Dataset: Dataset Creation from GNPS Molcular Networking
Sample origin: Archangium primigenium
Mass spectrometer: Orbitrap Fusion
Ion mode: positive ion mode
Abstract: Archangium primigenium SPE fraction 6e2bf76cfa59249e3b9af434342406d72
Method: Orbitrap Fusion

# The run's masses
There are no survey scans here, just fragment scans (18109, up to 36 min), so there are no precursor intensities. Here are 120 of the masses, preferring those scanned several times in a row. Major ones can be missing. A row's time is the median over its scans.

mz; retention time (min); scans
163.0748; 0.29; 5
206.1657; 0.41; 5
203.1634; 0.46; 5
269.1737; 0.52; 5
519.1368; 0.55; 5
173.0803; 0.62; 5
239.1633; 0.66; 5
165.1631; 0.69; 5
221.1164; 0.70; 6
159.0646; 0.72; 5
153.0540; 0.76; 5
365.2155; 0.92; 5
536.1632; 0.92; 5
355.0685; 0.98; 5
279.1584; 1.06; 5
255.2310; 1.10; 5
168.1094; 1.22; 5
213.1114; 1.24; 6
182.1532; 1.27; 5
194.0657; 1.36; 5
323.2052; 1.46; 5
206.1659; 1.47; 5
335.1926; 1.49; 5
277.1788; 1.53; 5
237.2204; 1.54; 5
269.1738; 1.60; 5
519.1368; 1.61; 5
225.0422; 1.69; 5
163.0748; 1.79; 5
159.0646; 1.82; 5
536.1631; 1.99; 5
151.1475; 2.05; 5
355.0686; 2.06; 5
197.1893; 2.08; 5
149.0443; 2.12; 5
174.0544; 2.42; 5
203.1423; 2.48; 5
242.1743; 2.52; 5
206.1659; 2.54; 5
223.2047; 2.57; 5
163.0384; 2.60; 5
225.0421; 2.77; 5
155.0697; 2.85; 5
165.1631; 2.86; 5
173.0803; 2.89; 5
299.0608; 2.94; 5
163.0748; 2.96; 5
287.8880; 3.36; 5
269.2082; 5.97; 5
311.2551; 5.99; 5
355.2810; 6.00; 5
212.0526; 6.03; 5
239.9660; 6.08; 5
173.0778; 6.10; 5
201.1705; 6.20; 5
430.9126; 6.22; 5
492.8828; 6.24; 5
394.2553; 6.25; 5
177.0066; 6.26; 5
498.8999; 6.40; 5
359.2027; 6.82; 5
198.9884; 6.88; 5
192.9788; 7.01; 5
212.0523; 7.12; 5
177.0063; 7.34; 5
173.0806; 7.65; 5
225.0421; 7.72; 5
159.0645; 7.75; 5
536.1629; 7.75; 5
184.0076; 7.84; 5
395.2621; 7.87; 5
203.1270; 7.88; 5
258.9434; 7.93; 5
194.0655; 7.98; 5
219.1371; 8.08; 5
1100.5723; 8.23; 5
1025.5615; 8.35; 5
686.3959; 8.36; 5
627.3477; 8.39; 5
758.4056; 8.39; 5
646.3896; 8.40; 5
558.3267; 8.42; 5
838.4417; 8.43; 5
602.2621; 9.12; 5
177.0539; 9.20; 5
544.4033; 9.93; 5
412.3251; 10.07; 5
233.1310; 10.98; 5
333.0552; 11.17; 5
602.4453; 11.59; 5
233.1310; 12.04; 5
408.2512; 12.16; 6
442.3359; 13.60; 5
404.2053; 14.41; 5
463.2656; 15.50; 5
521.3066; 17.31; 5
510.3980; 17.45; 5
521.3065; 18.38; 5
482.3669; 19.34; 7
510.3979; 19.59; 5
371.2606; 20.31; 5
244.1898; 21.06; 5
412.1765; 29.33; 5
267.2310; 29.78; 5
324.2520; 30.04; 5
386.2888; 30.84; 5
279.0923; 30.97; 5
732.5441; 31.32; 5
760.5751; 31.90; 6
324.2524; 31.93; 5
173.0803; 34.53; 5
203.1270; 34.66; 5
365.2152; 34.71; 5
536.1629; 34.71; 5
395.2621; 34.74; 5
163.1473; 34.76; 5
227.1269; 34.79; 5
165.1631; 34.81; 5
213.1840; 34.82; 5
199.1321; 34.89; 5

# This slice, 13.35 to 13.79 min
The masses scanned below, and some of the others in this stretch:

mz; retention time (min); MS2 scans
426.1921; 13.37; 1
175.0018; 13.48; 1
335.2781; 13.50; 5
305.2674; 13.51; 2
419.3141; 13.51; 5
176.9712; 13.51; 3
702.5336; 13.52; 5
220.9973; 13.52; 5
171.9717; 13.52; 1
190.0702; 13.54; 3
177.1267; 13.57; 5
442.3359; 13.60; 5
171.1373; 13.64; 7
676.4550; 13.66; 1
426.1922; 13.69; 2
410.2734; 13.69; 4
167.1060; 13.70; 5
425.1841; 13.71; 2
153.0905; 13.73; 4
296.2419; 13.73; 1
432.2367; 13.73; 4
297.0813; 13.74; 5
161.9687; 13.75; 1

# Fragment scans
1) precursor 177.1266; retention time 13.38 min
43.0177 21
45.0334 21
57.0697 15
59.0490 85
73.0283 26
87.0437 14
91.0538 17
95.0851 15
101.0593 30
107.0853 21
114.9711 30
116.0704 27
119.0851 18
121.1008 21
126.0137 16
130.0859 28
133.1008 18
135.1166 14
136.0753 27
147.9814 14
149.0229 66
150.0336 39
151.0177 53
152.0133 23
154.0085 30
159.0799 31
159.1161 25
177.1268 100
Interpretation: Ion C12H17O+, likely [M+H]+ of C12H16O; structure open.

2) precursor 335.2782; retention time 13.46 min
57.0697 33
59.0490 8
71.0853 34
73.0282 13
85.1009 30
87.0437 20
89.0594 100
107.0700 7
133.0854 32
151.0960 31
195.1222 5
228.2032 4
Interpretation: Tentatively 2-[2-[2-(2-decoxyethoxy)ethoxy]ethoxy]ethanol, CCCCCCCCCCOCCOCCOCCOCCO or a related isomer (C18H38O5, [M+H]+). Confidence 0.67.
Peak assignments:
  57.0697: C4H9+
  59.0490: C3H7O+
  71.0853: C5H11+
  73.0282: C3H5O2+
  85.1009: C6H13+
  87.0437: C4H7O2+
  107.0700: C4H11O3+
  151.0960: C6H15O4+ loss of C12H24O
  195.1222: C8H19O5+ loss of C10H20

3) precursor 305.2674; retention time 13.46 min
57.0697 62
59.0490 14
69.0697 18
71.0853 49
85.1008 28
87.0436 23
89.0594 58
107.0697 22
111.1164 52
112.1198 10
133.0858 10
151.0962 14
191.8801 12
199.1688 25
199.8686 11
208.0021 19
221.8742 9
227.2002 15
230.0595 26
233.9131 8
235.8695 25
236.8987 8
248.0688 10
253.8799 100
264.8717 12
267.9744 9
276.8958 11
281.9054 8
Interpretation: Ion C17H37O4+, likely [M+H]+ of C17H36O4; structure open. Confidence 0.97. Likely class: Organooxygen compounds.
Peak assignments:
  57.0697: C4H9+
  59.0490: C3H7O+
  69.0697: C5H9+
  71.0853: C5H11+
  85.1008: C6H13+
  87.0436: C4H7O2+
  107.0697: C4H11O3+ loss of C13H26O
  111.1164: C8H15+
  151.0962: C6H15O4+ loss of C11H22
  227.2002: C14H27O2+
Chance of each structure for C17H36O4 [M+H]+:
  2-[2-(2-undecoxyethoxy)ethoxy]ethanol, CCCCCCCCCCCOCCOCCOCCO: 16%
  other: 84%

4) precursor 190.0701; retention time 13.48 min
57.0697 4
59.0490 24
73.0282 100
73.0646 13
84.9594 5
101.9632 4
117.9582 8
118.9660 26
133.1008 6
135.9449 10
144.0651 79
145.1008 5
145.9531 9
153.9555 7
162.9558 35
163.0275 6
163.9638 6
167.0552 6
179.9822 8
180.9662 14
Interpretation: Ion C7H12NO5+, likely [M+H]+ of C7H11NO5; structure open. Confidence 0.88.
Peak assignments:
  57.0697: C4H9+ loss of C3H3NO5
  59.0490: C3H7O+ loss of C4H5NO4
  73.0282: C3H5O2+ loss of C4H7NO3
  73.0646: C4H9O+ loss of C3H3NO4
  144.0651: C6H10NO3+ loss of CH2O2

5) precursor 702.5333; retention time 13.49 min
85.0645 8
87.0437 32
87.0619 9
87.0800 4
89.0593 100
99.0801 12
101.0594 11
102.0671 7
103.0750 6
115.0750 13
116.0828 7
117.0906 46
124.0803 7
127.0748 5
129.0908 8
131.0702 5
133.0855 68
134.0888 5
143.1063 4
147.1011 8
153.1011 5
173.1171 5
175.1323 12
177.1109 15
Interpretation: Ion C35H76NO12+, likely [M+NH4]+ of C35H72O12; structure open. Confidence 0.77.
Peak assignments:
  85.0645: C5H9O+
  87.0437: C4H7O2+
  87.0800: C5H11O+
  89.0593: C4H9O2+
  99.0801: C6H11O+
  101.0594: C5H9O2+
  103.0750: C5H11O2+
  115.0750: C6H11O2+
  117.0906: C6H13O2+
  127.0748: C7H11O2+
  129.0908: C7H13O2+
  131.0702: C6H11O3+
  143.1063: C8H15O2+
  147.1011: C7H15O3+
  173.1171: C9H17O3+
  175.1323: C9H19O3+
  177.1109: C8H17O4+

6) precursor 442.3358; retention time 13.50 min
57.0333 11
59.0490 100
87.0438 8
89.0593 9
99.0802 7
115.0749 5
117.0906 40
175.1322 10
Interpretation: [M+NH4]+ of C21H44O8; best candidate, uncertain: PPG (7), CC(O)COC(C)COC(C)COC(C)COC(C)COC(C)COC(C)CO. Confidence 0.56.
Peak assignments:
  57.0333: C3H5O+
  59.0490: C3H7O+
  87.0438: C4H7O2+
  89.0593: C4H9O2+
  99.0802: C6H11O+
  115.0749: C6H11O2+
  117.0906: C6H13O2+
  175.1322: C9H19O3+
Chance of each structure for C21H44O8 [M+NH4]+:
  PPG (7), CC(O)COC(C)COC(C)COC(C)COC(C)COC(C)COC(C)CO: 56%
  CC(O)COCC(C)OCC(C)OCC(C)OCC(C)OCC(C)OCC(C)O: 3%
  other: 41%

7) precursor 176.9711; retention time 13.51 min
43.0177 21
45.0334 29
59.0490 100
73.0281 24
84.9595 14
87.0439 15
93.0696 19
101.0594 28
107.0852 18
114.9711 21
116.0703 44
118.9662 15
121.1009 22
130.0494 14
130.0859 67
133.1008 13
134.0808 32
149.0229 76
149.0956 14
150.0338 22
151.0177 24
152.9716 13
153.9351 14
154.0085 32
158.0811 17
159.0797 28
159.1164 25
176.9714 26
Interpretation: No formula scored well. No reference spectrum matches.

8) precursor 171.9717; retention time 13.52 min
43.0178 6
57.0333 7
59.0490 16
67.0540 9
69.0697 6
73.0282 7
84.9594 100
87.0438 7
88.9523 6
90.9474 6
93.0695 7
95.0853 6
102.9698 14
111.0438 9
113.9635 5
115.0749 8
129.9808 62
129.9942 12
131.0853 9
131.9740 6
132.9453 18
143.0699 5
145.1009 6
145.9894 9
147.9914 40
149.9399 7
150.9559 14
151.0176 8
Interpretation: No formula scored well. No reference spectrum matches.

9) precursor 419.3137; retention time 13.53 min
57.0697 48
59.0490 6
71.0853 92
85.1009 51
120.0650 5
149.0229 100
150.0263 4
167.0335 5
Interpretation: Ranked ion formulas (unconfirmed): C26H43O4+ 0.77. Assuming C26H43O4+: fragment formulas: 167.0335 C8H7O4+, 149.0229 C8H5O3+, 85.1009 C6H13+, 71.0853 C5H11+, 59.0490 C3H7O+, 57.0697 C4H9+. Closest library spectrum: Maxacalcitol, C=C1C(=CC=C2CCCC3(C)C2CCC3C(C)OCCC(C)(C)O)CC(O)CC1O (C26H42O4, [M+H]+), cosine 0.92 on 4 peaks; too weak to name it. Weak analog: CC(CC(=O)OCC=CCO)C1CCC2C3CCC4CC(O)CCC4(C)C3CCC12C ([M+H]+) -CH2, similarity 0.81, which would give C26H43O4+.

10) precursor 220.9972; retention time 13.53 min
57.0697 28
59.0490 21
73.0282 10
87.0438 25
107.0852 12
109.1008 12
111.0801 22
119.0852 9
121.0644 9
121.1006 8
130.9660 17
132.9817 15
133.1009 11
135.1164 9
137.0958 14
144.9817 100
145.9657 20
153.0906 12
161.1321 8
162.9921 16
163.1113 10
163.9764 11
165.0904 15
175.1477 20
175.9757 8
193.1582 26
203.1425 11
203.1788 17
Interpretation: Precursor loses C2H5NO2 to 145.9657. Small ions: 73.0282 C3H5O2+. No formula scored well. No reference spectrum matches.

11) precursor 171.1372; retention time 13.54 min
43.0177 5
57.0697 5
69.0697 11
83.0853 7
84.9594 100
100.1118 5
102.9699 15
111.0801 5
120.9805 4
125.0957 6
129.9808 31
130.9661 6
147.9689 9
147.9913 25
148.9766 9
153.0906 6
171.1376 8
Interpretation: Ion C10H19O2+, likely [M+H]+ of C10H18O2; structure open. Some main peaks are unassigned, so the spectrum may be mixed.

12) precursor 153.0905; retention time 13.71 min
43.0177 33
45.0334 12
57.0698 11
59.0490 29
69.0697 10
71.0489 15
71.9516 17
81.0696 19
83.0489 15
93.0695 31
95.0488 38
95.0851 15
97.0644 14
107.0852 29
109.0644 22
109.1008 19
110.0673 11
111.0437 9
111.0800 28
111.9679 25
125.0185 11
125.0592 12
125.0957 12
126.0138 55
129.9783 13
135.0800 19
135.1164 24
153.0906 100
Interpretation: Ion C9H13O2+, likely [M+H]+ of C9H12O2; structure open. Confidence 0.94.
Peak assignments:
  43.0177: C2H3O+ loss of C7H10O
  45.0334: C2H5O+ loss of C7H8O
  57.0698: C4H9+ loss of C5H4O2
  59.0490: C3H7O+ loss of C6H6O
  69.0697: C5H9+ loss of C4H4O2
  71.0489: C4H7O+ loss of C5H6O
  81.0696: C6H9+ loss of C3H4O2
  83.0489: C5H7O+ loss of C4H6O
  93.0695: C7H9+ loss of C2H4O2
  95.0488: C6H7O+ loss of C3H6O
  95.0851: C7H11+ loss of C2H2O2
  97.0644: C6H9O+ loss of C3H4O
  107.0852: C8H11+ loss of CH2O2
  109.0644: C7H9O+ loss of C2H4O
  109.1008: C8H13+ loss of CO2
  111.0437: C6H7O2+ loss of C3H6
  111.0800: C7H11O+ loss of C2H2O
  125.0592: C7H9O2+ loss of C2H4
  125.0957: C8H13O+ loss of CO
  135.0800: C9H11O+ loss of H2O
  153.0906: C9H13O2+ precursor

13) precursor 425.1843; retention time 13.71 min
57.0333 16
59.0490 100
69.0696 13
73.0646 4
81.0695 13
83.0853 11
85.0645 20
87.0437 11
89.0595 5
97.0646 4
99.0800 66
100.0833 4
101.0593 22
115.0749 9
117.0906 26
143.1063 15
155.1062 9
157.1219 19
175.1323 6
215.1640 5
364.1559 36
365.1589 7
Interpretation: Ranked ion formulas (unconfirmed): C27H25N2O3+ 0.72. The first would be C27H24N2O3 as [M+H]+. Assuming C27H25N2O3+: peaks explained: 155.1062 C9H15O2+, 143.1063 C8H15O2+, 117.0906 C6H13O2+, 115.0749 C6H11O2+, 101.0593 C5H9O2+, 99.0800 C6H11O+, 97.0646 C6H9O+, 87.0437 C4H7O2+, 85.0645 C5H9O+, 83.0853 C6H11+, 81.0695 C6H9+, 73.0646 C4H9O+, 69.0696 C5H9+, 59.0490 C3H7O+, 57.0333 C3H5O+. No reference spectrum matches.

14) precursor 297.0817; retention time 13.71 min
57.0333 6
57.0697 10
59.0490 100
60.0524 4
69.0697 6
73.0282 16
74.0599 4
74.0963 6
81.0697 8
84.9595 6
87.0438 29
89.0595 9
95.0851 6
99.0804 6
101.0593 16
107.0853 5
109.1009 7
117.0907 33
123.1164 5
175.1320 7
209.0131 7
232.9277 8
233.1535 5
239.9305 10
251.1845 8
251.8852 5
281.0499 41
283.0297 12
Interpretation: Small ions: 101.0593 C5H9O2+, 95.0851 C7H11+, 89.0595 C4H9O2+, 87.0438 C4H7O2+, 81.0697 C6H9+, 74.0963 C4H12N+, 73.0282 C3H5O2+, 69.0697 C5H9+, 59.0490 C3H7O+, 57.0697 C4H9+, 57.0333 C3H5O+. No formula scored well. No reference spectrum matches.

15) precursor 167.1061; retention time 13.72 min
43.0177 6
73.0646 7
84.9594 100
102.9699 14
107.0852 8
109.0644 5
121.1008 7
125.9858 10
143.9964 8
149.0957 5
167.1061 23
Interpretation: Ion formula probably C10H15O2+. Some main peaks are unassigned, so the spectrum may be mixed.

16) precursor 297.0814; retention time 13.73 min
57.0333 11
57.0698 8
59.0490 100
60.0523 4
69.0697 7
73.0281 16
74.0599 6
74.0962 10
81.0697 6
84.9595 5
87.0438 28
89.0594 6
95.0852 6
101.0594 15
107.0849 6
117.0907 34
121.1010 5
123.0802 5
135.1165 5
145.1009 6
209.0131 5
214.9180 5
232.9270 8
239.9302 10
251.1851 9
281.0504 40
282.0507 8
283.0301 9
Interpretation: Small ions: 101.0594 C5H9O2+, 95.0852 C7H11+, 89.0594 C4H9O2+, 87.0438 C4H7O2+, 81.0697 C6H9+, 74.0962 C4H12N+, 74.0599 C3H8NO+, 73.0281 C3H5O2+, 69.0697 C5H9+, 59.0490 C3H7O+, 57.0698 C4H9+, 57.0333 C3H5O+. No formula scored well. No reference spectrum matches.

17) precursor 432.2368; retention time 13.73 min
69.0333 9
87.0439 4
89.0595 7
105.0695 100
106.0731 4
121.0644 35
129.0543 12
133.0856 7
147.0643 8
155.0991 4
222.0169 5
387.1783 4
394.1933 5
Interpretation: Ion formula probably C24H34NO6+. Confidence 0.85.
Peak assignments:
  69.0333: C4H5O+
  87.0439: C4H7O2+
  105.0695: C8H9+
  121.0644: C8H9O+
  129.0543: C6H9O3+
  147.0643: C6H11O4+
  387.1783: C22H27O6+ loss of C2H7N

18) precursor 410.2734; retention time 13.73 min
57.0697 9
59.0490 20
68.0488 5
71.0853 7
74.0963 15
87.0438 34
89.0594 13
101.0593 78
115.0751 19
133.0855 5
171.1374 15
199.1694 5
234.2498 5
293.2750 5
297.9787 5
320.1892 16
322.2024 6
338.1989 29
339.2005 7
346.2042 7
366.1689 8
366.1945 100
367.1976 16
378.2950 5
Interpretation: Ion formula probably C19H40NO8+. This spectrum alone may not be enough to confirm it. Confidence 0.58.
Peak assignments:
  57.0697: C4H9+
  59.0490: C3H7O+
  71.0853: C5H11+
  87.0438: C4H7O2+
  89.0594: C4H9O2+
  101.0593: C5H9O2+
  115.0751: C6H11O2+
  171.1374: C10H19O2+
  199.1694: C12H23O2+

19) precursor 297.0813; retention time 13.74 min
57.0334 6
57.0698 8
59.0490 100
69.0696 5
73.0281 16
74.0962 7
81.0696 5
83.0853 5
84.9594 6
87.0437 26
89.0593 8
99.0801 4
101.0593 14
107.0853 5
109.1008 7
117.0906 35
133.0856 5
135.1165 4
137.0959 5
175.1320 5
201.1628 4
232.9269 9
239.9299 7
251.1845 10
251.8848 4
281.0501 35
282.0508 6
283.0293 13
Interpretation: Small ions: 101.0593 C5H9O2+, 89.0593 C4H9O2+, 87.0437 C4H7O2+, 83.0853 C6H11+, 81.0696 C6H9+, 74.0962 C4H12N+, 73.0281 C3H5O2+, 69.0696 C5H9+, 59.0490 C3H7O+, 57.0698 C4H9+, 57.0334 C3H5O+. No formula scored well. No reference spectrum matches.

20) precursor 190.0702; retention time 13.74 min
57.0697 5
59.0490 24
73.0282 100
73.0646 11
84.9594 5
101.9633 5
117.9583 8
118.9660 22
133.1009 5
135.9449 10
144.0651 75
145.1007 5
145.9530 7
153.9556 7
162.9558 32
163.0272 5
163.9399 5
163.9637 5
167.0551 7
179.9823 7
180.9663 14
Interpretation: Ion C7H12NO5+, likely [M+H]+ of C7H11NO5; structure open. Confidence 0.88.
Peak assignments:
  57.0697: C4H9+ loss of C3H3NO5
  59.0490: C3H7O+ loss of C4H5NO4
  73.0282: C3H5O2+ loss of C4H7NO3
  73.0646: C4H9O+ loss of C3H3NO4
  144.0651: C6H10NO3+ loss of CH2O2

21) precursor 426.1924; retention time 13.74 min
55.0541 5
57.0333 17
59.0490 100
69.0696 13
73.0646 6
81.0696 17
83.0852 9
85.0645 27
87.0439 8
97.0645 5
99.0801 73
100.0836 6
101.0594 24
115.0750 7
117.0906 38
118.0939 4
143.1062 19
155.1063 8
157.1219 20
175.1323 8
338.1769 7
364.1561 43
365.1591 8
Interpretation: Ranked ion formulas (unconfirmed): C21H32NO6S+ 0.60; C24H29ClN3O2+ 0.40. Assuming C21H32NO6S+: assigned ions: 364.1561 C19H26NO4S+, 338.1769 C18H28NO3S+, 175.1323 C9H19O3+, 157.1219 C9H17O2+, 155.1063 C9H15O2+, 143.1062 C8H15O2+, 117.0906 C6H13O2+, 115.0750 C6H11O2+, 101.0594 C5H9O2+, 99.0801 C6H11O+, 97.0645 C6H9O+, 87.0439 C4H7O2+, 85.0645 C5H9O+, 83.0852 C6H11+, 81.0696 C6H9+, 73.0646 C4H9O+, 69.0696 C5H9+, 59.0490 C3H7O+, 57.0333 C3H5O+, 55.0541 C4H7+. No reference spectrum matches.

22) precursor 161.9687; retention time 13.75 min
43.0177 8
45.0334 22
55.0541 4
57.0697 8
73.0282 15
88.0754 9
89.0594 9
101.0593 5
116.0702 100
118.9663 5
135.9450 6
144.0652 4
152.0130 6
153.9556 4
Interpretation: No formula scored well. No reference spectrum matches.

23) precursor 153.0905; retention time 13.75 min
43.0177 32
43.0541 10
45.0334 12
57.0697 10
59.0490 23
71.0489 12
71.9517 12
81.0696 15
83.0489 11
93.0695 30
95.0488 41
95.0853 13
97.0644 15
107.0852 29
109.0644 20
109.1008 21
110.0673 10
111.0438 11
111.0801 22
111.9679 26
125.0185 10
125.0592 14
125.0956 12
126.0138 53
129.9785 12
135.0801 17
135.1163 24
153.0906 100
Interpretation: Ion C9H13O2+, likely [M+H]+ of C9H12O2; structure open. Confidence 0.94.
Peak assignments:
  43.0177: C2H3O+ loss of C7H10O
  43.0541: C3H7+ loss of C6H6O2
  45.0334: C2H5O+ loss of C7H8O
  57.0697: C4H9+ loss of C5H4O2
  59.0490: C3H7O+ loss of C6H6O
  71.0489: C4H7O+ loss of C5H6O
  81.0696: C6H9+ loss of C3H4O2
  83.0489: C5H7O+ loss of C4H6O
  93.0695: C7H9+ loss of C2H4O2
  95.0488: C6H7O+ loss of C3H6O
  95.0853: C7H11+ loss of C2H2O2
  97.0644: C6H9O+ loss of C3H4O
  107.0852: C8H11+ loss of CH2O2
  109.0644: C7H9O+ loss of C2H4O
  109.1008: C8H13+ loss of CO2
  111.0438: C6H7O2+ loss of C3H6
  111.0801: C7H11O+ loss of C2H2O
  125.0592: C7H9O2+ loss of C2H4
  125.0956: C8H13O+ loss of CO
  135.0801: C9H11O+ loss of H2O
  153.0906: C9H13O2+ precursor

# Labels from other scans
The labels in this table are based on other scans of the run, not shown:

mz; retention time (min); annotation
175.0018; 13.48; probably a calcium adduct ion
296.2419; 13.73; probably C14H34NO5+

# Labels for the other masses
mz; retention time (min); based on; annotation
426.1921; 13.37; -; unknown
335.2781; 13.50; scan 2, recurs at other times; tentatively 2-[2-[2-(2-decoxyethoxy)ethoxy]ethoxy]ethanol or an isomer, C18H38O5 [M+H]+, usually a lab contaminant (perhaps background, or a peak's tail)
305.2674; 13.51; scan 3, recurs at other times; probably C17H36O4 [M+H]+ (perhaps background, or a peak's tail)
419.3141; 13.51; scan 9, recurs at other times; unknown (perhaps background, or a peak's tail)
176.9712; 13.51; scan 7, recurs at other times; unknown (perhaps background, or a peak's tail)
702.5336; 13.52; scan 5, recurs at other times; probably C35H72O12 [M+NH4]+ (perhaps background, or a peak's tail)
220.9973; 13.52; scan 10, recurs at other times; unknown (perhaps background, or a peak's tail)
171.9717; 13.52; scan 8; unknown
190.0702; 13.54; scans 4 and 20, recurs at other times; probably C7H11NO5 [M+H]+ (perhaps background, or a peak's tail)
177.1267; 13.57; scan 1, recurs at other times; probably C12H16O [M+H]+ (perhaps background, or a peak's tail)
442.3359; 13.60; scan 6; tentatively PPG (7), C21H44O8 [M+NH4]+, usually a lab contaminant
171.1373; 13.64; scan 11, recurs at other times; probably C10H18O2 [M+H]+ (the spectrum may be mixed) (perhaps background, or a peak's tail)
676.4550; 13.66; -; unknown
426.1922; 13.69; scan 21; unknown
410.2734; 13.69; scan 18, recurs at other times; tentatively C19H40NO8+ (perhaps background, or a peak's tail)
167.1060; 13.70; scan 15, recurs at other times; tentatively C10H15O2+ (the spectrum may be mixed) (perhaps background, or a peak's tail)
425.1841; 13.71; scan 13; unknown
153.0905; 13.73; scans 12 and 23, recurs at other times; probably C9H12O2 [M+H]+ (perhaps background, or a peak's tail)
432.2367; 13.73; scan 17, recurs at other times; tentatively C24H34NO6+ (perhaps background, or a peak's tail)
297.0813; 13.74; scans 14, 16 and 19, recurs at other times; unknown (perhaps background, or a peak's tail)
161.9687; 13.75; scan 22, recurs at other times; unknown (perhaps background, or a peak's tail)